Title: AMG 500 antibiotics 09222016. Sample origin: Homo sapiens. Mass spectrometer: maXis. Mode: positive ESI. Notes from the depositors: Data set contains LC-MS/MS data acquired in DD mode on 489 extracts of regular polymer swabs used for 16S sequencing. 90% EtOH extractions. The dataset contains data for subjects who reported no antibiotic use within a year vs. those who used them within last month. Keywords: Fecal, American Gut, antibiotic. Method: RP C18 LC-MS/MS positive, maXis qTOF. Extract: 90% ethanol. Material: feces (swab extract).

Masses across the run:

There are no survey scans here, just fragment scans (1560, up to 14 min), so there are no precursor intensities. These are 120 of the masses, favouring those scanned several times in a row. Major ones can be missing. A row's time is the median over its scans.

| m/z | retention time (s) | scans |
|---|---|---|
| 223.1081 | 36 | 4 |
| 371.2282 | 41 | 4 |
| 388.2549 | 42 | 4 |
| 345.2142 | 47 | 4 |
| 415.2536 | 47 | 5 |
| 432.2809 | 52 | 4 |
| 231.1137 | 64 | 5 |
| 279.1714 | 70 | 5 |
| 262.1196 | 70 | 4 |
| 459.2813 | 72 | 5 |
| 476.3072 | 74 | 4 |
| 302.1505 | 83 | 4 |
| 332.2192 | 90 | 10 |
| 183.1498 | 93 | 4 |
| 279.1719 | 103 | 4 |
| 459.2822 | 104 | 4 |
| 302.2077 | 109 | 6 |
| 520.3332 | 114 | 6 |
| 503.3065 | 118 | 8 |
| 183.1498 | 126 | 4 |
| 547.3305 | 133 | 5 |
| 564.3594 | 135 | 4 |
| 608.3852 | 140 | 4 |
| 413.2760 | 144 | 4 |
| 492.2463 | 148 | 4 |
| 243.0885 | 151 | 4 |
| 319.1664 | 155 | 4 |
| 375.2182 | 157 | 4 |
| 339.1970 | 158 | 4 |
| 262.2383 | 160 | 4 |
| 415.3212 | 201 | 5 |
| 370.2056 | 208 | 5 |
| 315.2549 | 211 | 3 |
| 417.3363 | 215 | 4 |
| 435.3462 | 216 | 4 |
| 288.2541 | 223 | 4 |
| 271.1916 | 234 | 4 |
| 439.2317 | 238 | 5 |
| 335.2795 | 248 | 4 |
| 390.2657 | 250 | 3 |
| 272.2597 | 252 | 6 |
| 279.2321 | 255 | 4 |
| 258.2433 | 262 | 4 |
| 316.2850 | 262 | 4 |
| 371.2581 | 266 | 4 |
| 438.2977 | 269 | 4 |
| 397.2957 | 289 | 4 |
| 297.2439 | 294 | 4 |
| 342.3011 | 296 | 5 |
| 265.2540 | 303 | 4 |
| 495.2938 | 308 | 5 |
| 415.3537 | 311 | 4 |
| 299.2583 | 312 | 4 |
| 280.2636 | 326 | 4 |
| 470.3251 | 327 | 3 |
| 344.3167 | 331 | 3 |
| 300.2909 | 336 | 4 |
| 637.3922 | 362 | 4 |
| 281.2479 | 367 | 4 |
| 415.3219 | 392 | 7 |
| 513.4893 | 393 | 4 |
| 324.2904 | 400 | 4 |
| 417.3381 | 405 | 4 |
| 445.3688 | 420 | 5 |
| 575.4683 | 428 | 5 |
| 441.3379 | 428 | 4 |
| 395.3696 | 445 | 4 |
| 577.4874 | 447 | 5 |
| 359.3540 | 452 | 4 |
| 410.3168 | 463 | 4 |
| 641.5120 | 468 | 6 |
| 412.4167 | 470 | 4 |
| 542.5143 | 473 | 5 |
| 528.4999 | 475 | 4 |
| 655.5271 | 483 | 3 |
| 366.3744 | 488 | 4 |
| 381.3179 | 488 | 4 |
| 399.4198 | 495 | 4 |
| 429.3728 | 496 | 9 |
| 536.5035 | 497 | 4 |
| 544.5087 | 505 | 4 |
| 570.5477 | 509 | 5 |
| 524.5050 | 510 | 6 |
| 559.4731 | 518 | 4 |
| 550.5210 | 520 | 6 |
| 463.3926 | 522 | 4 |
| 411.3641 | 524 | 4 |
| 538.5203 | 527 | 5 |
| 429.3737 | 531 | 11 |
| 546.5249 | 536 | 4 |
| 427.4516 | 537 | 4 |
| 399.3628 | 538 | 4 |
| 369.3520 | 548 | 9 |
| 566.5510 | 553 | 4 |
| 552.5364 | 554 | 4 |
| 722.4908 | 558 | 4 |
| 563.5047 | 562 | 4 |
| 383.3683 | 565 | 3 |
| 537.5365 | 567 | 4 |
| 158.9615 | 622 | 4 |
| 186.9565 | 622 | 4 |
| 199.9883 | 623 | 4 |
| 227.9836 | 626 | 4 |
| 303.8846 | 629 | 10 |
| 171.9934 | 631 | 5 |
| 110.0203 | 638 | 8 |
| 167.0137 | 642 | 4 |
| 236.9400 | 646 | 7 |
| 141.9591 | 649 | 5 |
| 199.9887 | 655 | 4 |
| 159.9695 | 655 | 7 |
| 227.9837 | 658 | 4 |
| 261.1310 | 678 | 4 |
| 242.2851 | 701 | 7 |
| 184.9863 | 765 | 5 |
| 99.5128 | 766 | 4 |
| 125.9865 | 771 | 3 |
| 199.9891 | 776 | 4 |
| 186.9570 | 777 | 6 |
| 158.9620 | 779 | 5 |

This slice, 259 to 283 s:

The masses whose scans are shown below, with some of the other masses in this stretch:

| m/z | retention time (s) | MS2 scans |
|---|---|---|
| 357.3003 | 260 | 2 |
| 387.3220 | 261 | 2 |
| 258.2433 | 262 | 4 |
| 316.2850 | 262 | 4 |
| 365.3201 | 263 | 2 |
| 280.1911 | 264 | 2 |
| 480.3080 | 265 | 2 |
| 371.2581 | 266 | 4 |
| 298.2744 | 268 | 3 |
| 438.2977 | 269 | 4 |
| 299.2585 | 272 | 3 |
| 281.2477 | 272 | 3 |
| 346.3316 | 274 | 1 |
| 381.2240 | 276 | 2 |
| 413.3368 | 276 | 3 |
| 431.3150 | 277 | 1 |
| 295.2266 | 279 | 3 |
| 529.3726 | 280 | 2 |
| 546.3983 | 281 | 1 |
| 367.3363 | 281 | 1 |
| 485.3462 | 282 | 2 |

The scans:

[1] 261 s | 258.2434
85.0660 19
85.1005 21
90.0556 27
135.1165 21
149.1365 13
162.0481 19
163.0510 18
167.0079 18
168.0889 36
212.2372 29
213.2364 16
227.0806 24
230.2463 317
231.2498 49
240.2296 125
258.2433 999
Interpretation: Ion formula probably C15H32NO2+. This scan alone may not settle the call. Confidence 0.75.
Peaks: 258.2433 = precursor | 230.2463 = C14H32NO+ (loss of CO) | 212.2372 = C14H30N+ (loss of CH2O2) | 135.1165 = C10H15+ | 90.0556 = C3H8NO2+ | 85.1005 = C6H13+ | 85.0660 = C5H9O+

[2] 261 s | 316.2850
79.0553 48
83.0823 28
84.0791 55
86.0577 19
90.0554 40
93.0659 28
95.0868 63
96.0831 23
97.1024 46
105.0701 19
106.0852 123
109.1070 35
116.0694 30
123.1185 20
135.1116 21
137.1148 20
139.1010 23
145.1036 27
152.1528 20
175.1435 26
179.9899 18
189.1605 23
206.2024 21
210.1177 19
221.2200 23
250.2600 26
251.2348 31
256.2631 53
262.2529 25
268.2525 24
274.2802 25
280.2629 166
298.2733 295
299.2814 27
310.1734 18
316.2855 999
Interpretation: Likely formula C18H37NO3 ([M+H]+, ion C18H38NO3+). Confidence 0.82.
Ranked candidates for C18H37NO3 [M+H]+: Prosopine, CC(O)CCCCCCCCCCC1CCC(O)C(CO)N1: 0.09 | 2-(hydroxymethyl)-5-tridecylpyrrolidine-3,4-diol, CCCCCCCCCCCCCC1NC(CO)C(O)C1O: 0.05 | something else: 0.86
Peaks: 316.2855 = precursor | 298.2733 = C18H36NO2+ (loss of H2O) | 280.2629 = C18H34NO+ (loss of 2 H2O) | 262.2529 = C18H32N+ (loss of 3 H2O) | 256.2631 = C16H34NO+ (loss of C2H4O2) | 106.0852 = C4H12NO2+ | 105.0701 = C8H9+ | 97.1024 = C7H13+ | 95.0868 = C7H11+ | 90.0554 = C3H8NO2+ | 79.0553 = C6H7+

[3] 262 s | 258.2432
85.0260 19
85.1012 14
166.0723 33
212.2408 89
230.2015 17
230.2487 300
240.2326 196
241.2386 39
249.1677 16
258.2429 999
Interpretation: Likely formula C15H31NO2 ([M+H]+, ion C15H32NO2+). Confidence 0.92.
Peaks: 258.2429 = precursor | 240.2326 = C15H30NO+ (loss of H2O) | 230.2487 = C14H32NO+ (loss of CO) | 85.1012 = C6H13+

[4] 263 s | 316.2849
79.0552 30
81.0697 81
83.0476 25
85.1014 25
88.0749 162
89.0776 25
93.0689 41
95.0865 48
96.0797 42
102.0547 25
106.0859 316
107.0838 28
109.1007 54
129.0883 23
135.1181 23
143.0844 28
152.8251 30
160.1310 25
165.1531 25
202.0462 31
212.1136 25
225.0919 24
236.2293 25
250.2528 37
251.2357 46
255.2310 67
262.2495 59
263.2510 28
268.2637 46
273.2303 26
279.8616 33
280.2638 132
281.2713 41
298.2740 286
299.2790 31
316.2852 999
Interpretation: Likely formula C18H37NO3 ([M+H]+, ion C18H38NO3+). Confidence 0.89.
Ranked candidates for C18H37NO3 [M+H]+: N,N-bis(2-hydroxyethyl)tetradecanamide, CCCCCCCCCCCCCC(=O)N(CCO)CCO: 0.24 | 2-(hydroxymethyl)-5-tridecylpyrrolidine-3,4-diol, CCCCCCCCCCCCCC1NC(CO)C(O)C1O: 0.06 | CCCCCCCCCCCCC1CC(O)C(O)C(CO)N1 (in silico): 0.03 | something else: 0.67
Peaks: 316.2852 = precursor | 298.2740 = C18H36NO2+ (loss of H2O) | 280.2638 = C18H34NO+ (loss of 2 H2O) | 268.2637 = C17H34NO+ (loss of CH4O2) | 255.2310 = C16H31O2+ (loss of C2H7NO) | 251.2357 = C17H31O+ | 250.2528 = C17H32N+ | 135.1181 = C10H15+ | 109.1007 = C8H13+ | 106.0859 = C4H12NO2+ | 102.0547 = C4H8NO2+ | 96.0797 = C6H10N+ | 95.0865 = C7H11+ | 93.0689 = C7H9+ | 88.0749 = C4H10NO+ | 85.1014 = C6H13+ | 81.0697 = C6H9+ | 79.0552 = C6H7+

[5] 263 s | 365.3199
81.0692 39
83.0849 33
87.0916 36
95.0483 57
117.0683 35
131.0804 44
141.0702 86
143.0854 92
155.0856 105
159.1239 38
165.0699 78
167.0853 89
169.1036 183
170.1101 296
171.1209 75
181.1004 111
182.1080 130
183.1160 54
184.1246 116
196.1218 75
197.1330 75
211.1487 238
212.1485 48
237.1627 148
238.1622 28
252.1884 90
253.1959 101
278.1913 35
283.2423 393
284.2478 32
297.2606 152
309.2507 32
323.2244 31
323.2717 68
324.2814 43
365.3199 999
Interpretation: Ion formula probably C27H41+. Confidence 0.75.
Ranked candidates: Cc1cc2c(c3c1C(C(C)CCCC(C)C)CC3)CCC1CC(O)CCC21C as [M+H-H2O]+: 0.09 | Cc1c2c(cc3c1CCC1(C)C3CCC1C(C)CCCC(C)C)C=CCC2 as [M+H]+: 0.05 | something else: 0.86
Peaks: 365.3199 = precursor | 323.2717 = C24H35+ (loss of C3H6) | 283.2423 = C21H31+ (loss of C6H10) | 253.1959 = C19H25+ | 237.1627 = C18H21+ | 211.1487 = C16H19+ | 197.1330 = C15H17+ | 183.1160 = C14H15+ | 181.1004 = C14H13+ | 167.0853 = C13H11+ | 155.0856 = C12H11+ | 143.0854 = C11H11+ | 141.0702 = C11H9+ | 83.0849 = C6H11+ | 81.0692 = C6H9+

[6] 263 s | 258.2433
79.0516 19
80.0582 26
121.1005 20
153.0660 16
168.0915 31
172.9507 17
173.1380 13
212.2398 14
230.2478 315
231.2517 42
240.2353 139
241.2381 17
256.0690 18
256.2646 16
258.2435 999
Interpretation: Ion formula probably C15H32NO2+. This scan alone may not settle the call. Confidence 0.75.
Peaks: 258.2435 = precursor | 230.2478 = C14H32NO+ (loss of CO) | 121.1005 = C9H13+

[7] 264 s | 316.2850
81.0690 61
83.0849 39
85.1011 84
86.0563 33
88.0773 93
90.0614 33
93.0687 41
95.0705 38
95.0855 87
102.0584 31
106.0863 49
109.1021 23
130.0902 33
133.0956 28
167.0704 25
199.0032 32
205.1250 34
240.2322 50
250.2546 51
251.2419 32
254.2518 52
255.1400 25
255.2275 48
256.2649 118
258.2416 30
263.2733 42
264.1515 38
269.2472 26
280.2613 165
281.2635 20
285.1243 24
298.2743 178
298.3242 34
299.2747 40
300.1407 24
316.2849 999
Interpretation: Ion formula C18H38NO3+; adduct and structure open.

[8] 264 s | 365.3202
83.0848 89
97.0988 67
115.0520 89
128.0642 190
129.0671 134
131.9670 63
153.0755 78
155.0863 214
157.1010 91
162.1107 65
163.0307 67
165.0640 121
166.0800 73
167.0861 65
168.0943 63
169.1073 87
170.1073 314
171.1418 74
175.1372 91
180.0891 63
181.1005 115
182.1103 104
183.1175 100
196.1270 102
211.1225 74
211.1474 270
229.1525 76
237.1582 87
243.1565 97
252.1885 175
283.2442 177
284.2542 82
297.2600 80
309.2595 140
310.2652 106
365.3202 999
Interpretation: Ion formula probably C27H41+. This scan alone may not settle the call.

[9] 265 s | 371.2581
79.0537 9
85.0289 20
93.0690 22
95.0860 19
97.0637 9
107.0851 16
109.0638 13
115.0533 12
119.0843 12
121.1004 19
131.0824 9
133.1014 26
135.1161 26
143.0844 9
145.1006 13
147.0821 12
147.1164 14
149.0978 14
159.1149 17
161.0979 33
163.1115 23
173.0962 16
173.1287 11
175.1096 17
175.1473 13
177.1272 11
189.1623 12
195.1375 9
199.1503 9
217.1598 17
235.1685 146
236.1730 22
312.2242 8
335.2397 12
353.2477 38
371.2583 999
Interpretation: [M+H]+ of C24H34O3, probably 3-oxochola-4,6-dien-24-oate, CC(CCC(=O)O)C1CCC2C3C=CC4=CC(=O)CCC4(C)C3CCC12C. Confidence 0.83. Class: Steroids and steroid derivatives.
Ranked candidates for C24H34O3 [M+H]+: 3-oxochola-4,6-dien-24-oate, CC(CCC(=O)O)C1CCC2C3C=CC4=CC(=O)CCC4(C)C3CCC12C: 0.83 | C=CCC1CC2=CC(=O)CCC2(C)C2CCC3(C)C(CC(=O)O)CCC3C12: 0.03 | something else: 0.14
Peaks: 371.2583 = precursor | 353.2477 = C24H33O2+ (loss of H2O) | 335.2397 = C24H31O+ (loss of 2 H2O) | 235.1685 = C15H23O2+ | 217.1598 = C15H21O+ | 195.1375 = C12H19O2+ | 177.1272 = C12H17O+ | 175.1473 = C13H19+ | 173.0962 = C12H13O+ | 163.1115 = C11H15O+ | 147.1164 = C11H15+ | 145.1006 = C11H13+ | 143.0844 = C11H11+ | 135.1161 = C10H15+ | 133.1014 = C10H13+ | 121.1004 = C9H13+ | 115.0533 = C9H7+ | 109.0638 = C7H9O+ | 107.0851 = C8H11+ | 97.0637 = C6H9O+ | 95.0860 = C7H11+ | 93.0690 = C7H9+ | 85.0289 = C4H5O2+ | 79.0537 = C6H7+

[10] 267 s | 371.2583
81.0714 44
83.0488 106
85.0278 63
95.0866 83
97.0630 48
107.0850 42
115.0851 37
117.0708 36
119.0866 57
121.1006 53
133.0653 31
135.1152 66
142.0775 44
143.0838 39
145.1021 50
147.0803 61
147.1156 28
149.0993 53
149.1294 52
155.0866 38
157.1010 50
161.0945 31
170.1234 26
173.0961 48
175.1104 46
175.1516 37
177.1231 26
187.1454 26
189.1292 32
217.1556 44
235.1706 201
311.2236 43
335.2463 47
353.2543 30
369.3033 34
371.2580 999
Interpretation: [M+H]+ of C24H34O3, probably 3-oxochola-4,6-dien-24-oate, CC(CCC(=O)O)C1CCC2C3C=CC4=CC(=O)CCC4(C)C3CCC12C. Confidence 0.80.
Ranked candidates: 3-oxochola-4,6-dien-24-oate, CC(CCC(=O)O)C1CCC2C3C=CC4=CC(=O)CCC4(C)C3CCC12C as [M+H]+: 0.80 | CC(=O)OCC(C)C1CCC2C3C=CC4=CC(=O)CCC4(C)C3CCC12C as [M+H]+: 0.03 | 3beta-Hydroxy-7-oxochol-5-en-24-oic Acid, CC(CCC(=O)O)C1CCC2C3C(=O)C=C4CC(O)CCC4(C)C3CCC12C as [M+H-H2O]+: 0.03 | something else: 0.14
Peaks: 371.2580 = precursor | 235.1706 = C15H23O2+ | 173.0961 = C12H13O+ | 157.1010 = C12H13+ | 155.0866 = C12H11+ | 147.0803 = C10H11O+ | 145.1021 = C11H13+ | 133.0653 = C9H9O+ | 121.1006 = C9H13+ | 119.0866 = C9H11+ | 117.0708 = C9H9+ | 107.0850 = C8H11+ | 95.0866 = C7H11+ | 85.0278 = C4H5O2+ | 83.0488 = C5H7O+

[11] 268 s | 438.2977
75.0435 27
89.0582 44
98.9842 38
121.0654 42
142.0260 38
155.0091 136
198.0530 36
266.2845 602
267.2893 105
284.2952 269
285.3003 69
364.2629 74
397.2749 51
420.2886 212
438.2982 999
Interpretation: A weak lead: LPE O-16:1, C21H44NO6P, [M+H]+. Confidence 0.58.
Peaks: 438.2982 = precursor | 420.2886 = C21H43NO5P+ (loss of H2O) | 397.2749 = C19H42O6P+ (loss of C2H3N) | 364.2629 = C18H39NO4P+ (loss of C3H6O2) | 284.2952 = C18H38NO+ | 266.2845 = C18H36N+ | 198.0530 = C5H13NO5P+ | 142.0260 = C2H9NO4P+ | 121.0654 = C8H9O+ | 98.9842 = H4O4P+ | 75.0435 = C3H7O2+

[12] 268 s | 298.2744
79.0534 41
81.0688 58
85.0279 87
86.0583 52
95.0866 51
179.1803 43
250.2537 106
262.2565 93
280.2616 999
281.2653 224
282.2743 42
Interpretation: A weak lead: SPB 18:2;O2, C18H35NO2, [M+H]+. Confidence 0.61.
Peaks: 280.2616 = C18H34NO+ (loss of H2O) | 250.2537 = C17H32N+ (loss of CH4O2) | 179.1803 = C13H23+ | 95.0866 = C7H11+ | 85.0279 = C4H5O2+ | 81.0688 = C6H9+ | 79.0534 = C6H7+

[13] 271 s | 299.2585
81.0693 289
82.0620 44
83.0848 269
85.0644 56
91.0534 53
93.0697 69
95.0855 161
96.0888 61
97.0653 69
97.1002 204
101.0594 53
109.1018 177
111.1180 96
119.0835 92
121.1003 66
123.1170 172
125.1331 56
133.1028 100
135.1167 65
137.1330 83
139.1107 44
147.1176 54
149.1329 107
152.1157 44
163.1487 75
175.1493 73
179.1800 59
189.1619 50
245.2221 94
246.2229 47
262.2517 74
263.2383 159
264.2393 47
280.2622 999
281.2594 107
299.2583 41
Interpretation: Ion formula C18H35O3+; adduct and structure open. Confidence 1.00.
Peaks: 299.2583 = precursor | 263.2383 = C18H31O+ (loss of 2 H2O) | 179.1800 = C13H23+ | 163.1487 = C12H19+ | 149.1329 = C11H17+ | 147.1176 = C11H15+ | 139.1107 = C9H15O+ | 137.1330 = C10H17+ | 135.1167 = C10H15+ | 125.1331 = C9H17+ | 123.1170 = C9H15+ | 121.1003 = C9H13+ | 111.1180 = C8H15+ | 109.1018 = C8H13+ | 101.0594 = C5H9O2+ | 97.1002 = C7H13+ | 97.0653 = C6H9O+ | 95.0855 = C7H11+ | 93.0697 = C7H9+ | 91.0534 = C7H7+ | 85.0644 = C5H9O+ | 83.0848 = C6H11+ | 81.0693 = C6H9+

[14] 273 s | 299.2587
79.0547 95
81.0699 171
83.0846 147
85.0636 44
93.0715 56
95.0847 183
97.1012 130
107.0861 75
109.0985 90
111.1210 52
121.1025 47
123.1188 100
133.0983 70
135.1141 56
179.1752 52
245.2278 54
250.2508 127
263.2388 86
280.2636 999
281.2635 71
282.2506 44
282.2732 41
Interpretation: Ion formula C18H35O3+; adduct and structure open. Another ion of the same compound would help confirm this. Some main peaks are unassigned, so the spectrum may be mixed.

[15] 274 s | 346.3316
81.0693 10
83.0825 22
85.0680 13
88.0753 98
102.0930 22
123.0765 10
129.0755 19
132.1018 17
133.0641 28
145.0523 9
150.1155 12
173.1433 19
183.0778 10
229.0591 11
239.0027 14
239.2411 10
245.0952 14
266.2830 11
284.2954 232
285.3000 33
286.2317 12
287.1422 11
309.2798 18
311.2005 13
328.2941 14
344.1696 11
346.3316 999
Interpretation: Ion formula probably C20H44NO3+. Confidence 0.79.
Peaks: 346.3316 = precursor | 284.2954 = C18H38NO+ (loss of C2H6O2) | 266.2830 = C18H36N+ | 132.1018 = C6H14NO2+ | 88.0753 = C4H10NO+ | 81.0693 = C6H9+

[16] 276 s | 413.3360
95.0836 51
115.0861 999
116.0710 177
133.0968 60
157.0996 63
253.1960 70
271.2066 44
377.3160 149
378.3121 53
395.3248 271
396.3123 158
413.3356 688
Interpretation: Likely formula C23H44N2O4 ([M+H]+, ion C23H45N2O4+). Confidence 0.87.
Peaks: 413.3356 = precursor | 396.3123 = C23H42NO4+ (loss of NH3) | 395.3248 = C23H43N2O3+ (loss of H2O) | 377.3160 = C23H41N2O2+ (loss of 2 H2O) | 133.0968 = C5H13N2O2+ | 116.0710 = C5H10NO2+ | 115.0861 = C5H11N2O+

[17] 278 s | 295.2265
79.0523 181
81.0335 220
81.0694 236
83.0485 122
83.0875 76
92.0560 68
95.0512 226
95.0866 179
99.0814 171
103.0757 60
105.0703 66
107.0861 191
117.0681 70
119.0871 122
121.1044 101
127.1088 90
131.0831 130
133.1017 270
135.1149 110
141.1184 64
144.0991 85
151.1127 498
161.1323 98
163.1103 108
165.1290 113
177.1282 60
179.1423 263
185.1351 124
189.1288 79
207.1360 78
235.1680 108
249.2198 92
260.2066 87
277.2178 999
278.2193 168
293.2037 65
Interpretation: Ion formula C18H31O3+; adduct and structure open. Confidence 1.00.
Peaks: 277.2178 = C18H29O2+ (loss of H2O) | 249.2198 = C17H29O+ (loss of CH2O2) | 235.1680 = C15H23O2+ (loss of C3H8O) | 179.1423 = C12H19O+ | 177.1282 = C12H17O+ | 161.1323 = C12H17+ | 151.1127 = C10H15O+ | 133.1017 = C10H13+ | 107.0861 = C8H11+ | 105.0703 = C8H9+ | 103.0757 = C5H11O2+ | 99.0814 = C6H11O+ | 95.0866 = C7H11+ | 83.0485 = C5H7O+ | 81.0694 = C6H9+ | 81.0335 = C5H5O+

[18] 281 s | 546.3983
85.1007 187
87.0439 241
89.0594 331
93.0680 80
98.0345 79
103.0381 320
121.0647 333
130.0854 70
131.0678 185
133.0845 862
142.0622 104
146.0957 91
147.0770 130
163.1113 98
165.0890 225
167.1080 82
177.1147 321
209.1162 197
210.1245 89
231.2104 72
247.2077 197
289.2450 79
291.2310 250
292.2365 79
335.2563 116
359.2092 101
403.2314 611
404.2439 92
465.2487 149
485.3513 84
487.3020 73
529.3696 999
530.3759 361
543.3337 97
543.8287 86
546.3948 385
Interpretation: Ion formula probably C29H56NO8+. Confidence 0.85.
Peaks: 546.3948 = precursor | 485.3513 = C27H49O7+ (loss of C2H7NO) | 403.2314 = C20H35O8+ | 359.2092 = C18H31O7+ | 291.2310 = C19H31O2+ | 247.2077 = C17H27O+ | 231.2104 = C17H27+ | 209.1162 = C12H17O3+ | 167.1080 = C10H15O2+ | 163.1113 = C11H15O+ | 121.0647 = C8H9O+ | 103.0381 = C4H7O3+ | 87.0439 = C4H7O2+ | 85.1007 = C6H13+

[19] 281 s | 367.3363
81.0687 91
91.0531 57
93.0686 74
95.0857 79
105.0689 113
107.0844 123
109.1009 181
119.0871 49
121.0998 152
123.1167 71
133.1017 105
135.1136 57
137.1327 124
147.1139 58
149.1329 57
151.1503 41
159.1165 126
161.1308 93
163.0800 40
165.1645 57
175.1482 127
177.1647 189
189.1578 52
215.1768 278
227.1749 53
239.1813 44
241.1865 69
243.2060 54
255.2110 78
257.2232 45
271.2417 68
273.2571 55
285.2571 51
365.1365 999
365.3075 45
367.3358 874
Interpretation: Ion formula probably C27H43+.

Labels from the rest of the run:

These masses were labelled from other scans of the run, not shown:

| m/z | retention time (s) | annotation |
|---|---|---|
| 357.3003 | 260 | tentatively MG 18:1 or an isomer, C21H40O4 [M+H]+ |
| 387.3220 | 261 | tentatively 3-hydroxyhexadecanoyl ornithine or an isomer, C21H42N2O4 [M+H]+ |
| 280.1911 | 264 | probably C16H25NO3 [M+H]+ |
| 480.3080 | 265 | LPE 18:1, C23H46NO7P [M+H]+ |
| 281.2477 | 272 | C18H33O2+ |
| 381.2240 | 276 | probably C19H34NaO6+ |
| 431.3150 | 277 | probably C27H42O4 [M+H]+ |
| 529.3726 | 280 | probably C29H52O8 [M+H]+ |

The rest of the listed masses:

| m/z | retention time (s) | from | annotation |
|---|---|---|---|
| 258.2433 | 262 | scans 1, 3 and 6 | probably C15H31NO2 [M+H]+ |
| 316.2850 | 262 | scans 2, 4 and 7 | probably C18H37NO3 [M+H]+ |
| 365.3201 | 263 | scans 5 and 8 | tentatively C27H41+ |
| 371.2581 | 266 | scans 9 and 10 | likely 3-oxochola-4,6-dien-24-oate, C24H34O3 [M+H]+ |
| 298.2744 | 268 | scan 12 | tentatively SPB 18:2;O2, C18H35NO2 [M+H]+ |
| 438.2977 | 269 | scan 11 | tentatively LPE O-16:1, C21H44NO6P [M+H]+ |
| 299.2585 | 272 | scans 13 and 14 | C18H35O3+ |
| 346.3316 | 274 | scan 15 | tentatively C20H44NO3+ |
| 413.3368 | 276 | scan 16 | probably C23H44N2O4 [M+H]+ |
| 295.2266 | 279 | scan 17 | C18H31O3+ |
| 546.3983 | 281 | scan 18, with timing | probably [M+NH4]+ of the molecule that gives 529.3726 (C29H52O8) |
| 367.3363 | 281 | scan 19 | tentatively C27H43+ |
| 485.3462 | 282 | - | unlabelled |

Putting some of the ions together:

- At 280 s, 2 masses probably come from one molecule, C29H52O8: 529.3726 [M+H]+ and 546.3983 [M+NH4]+.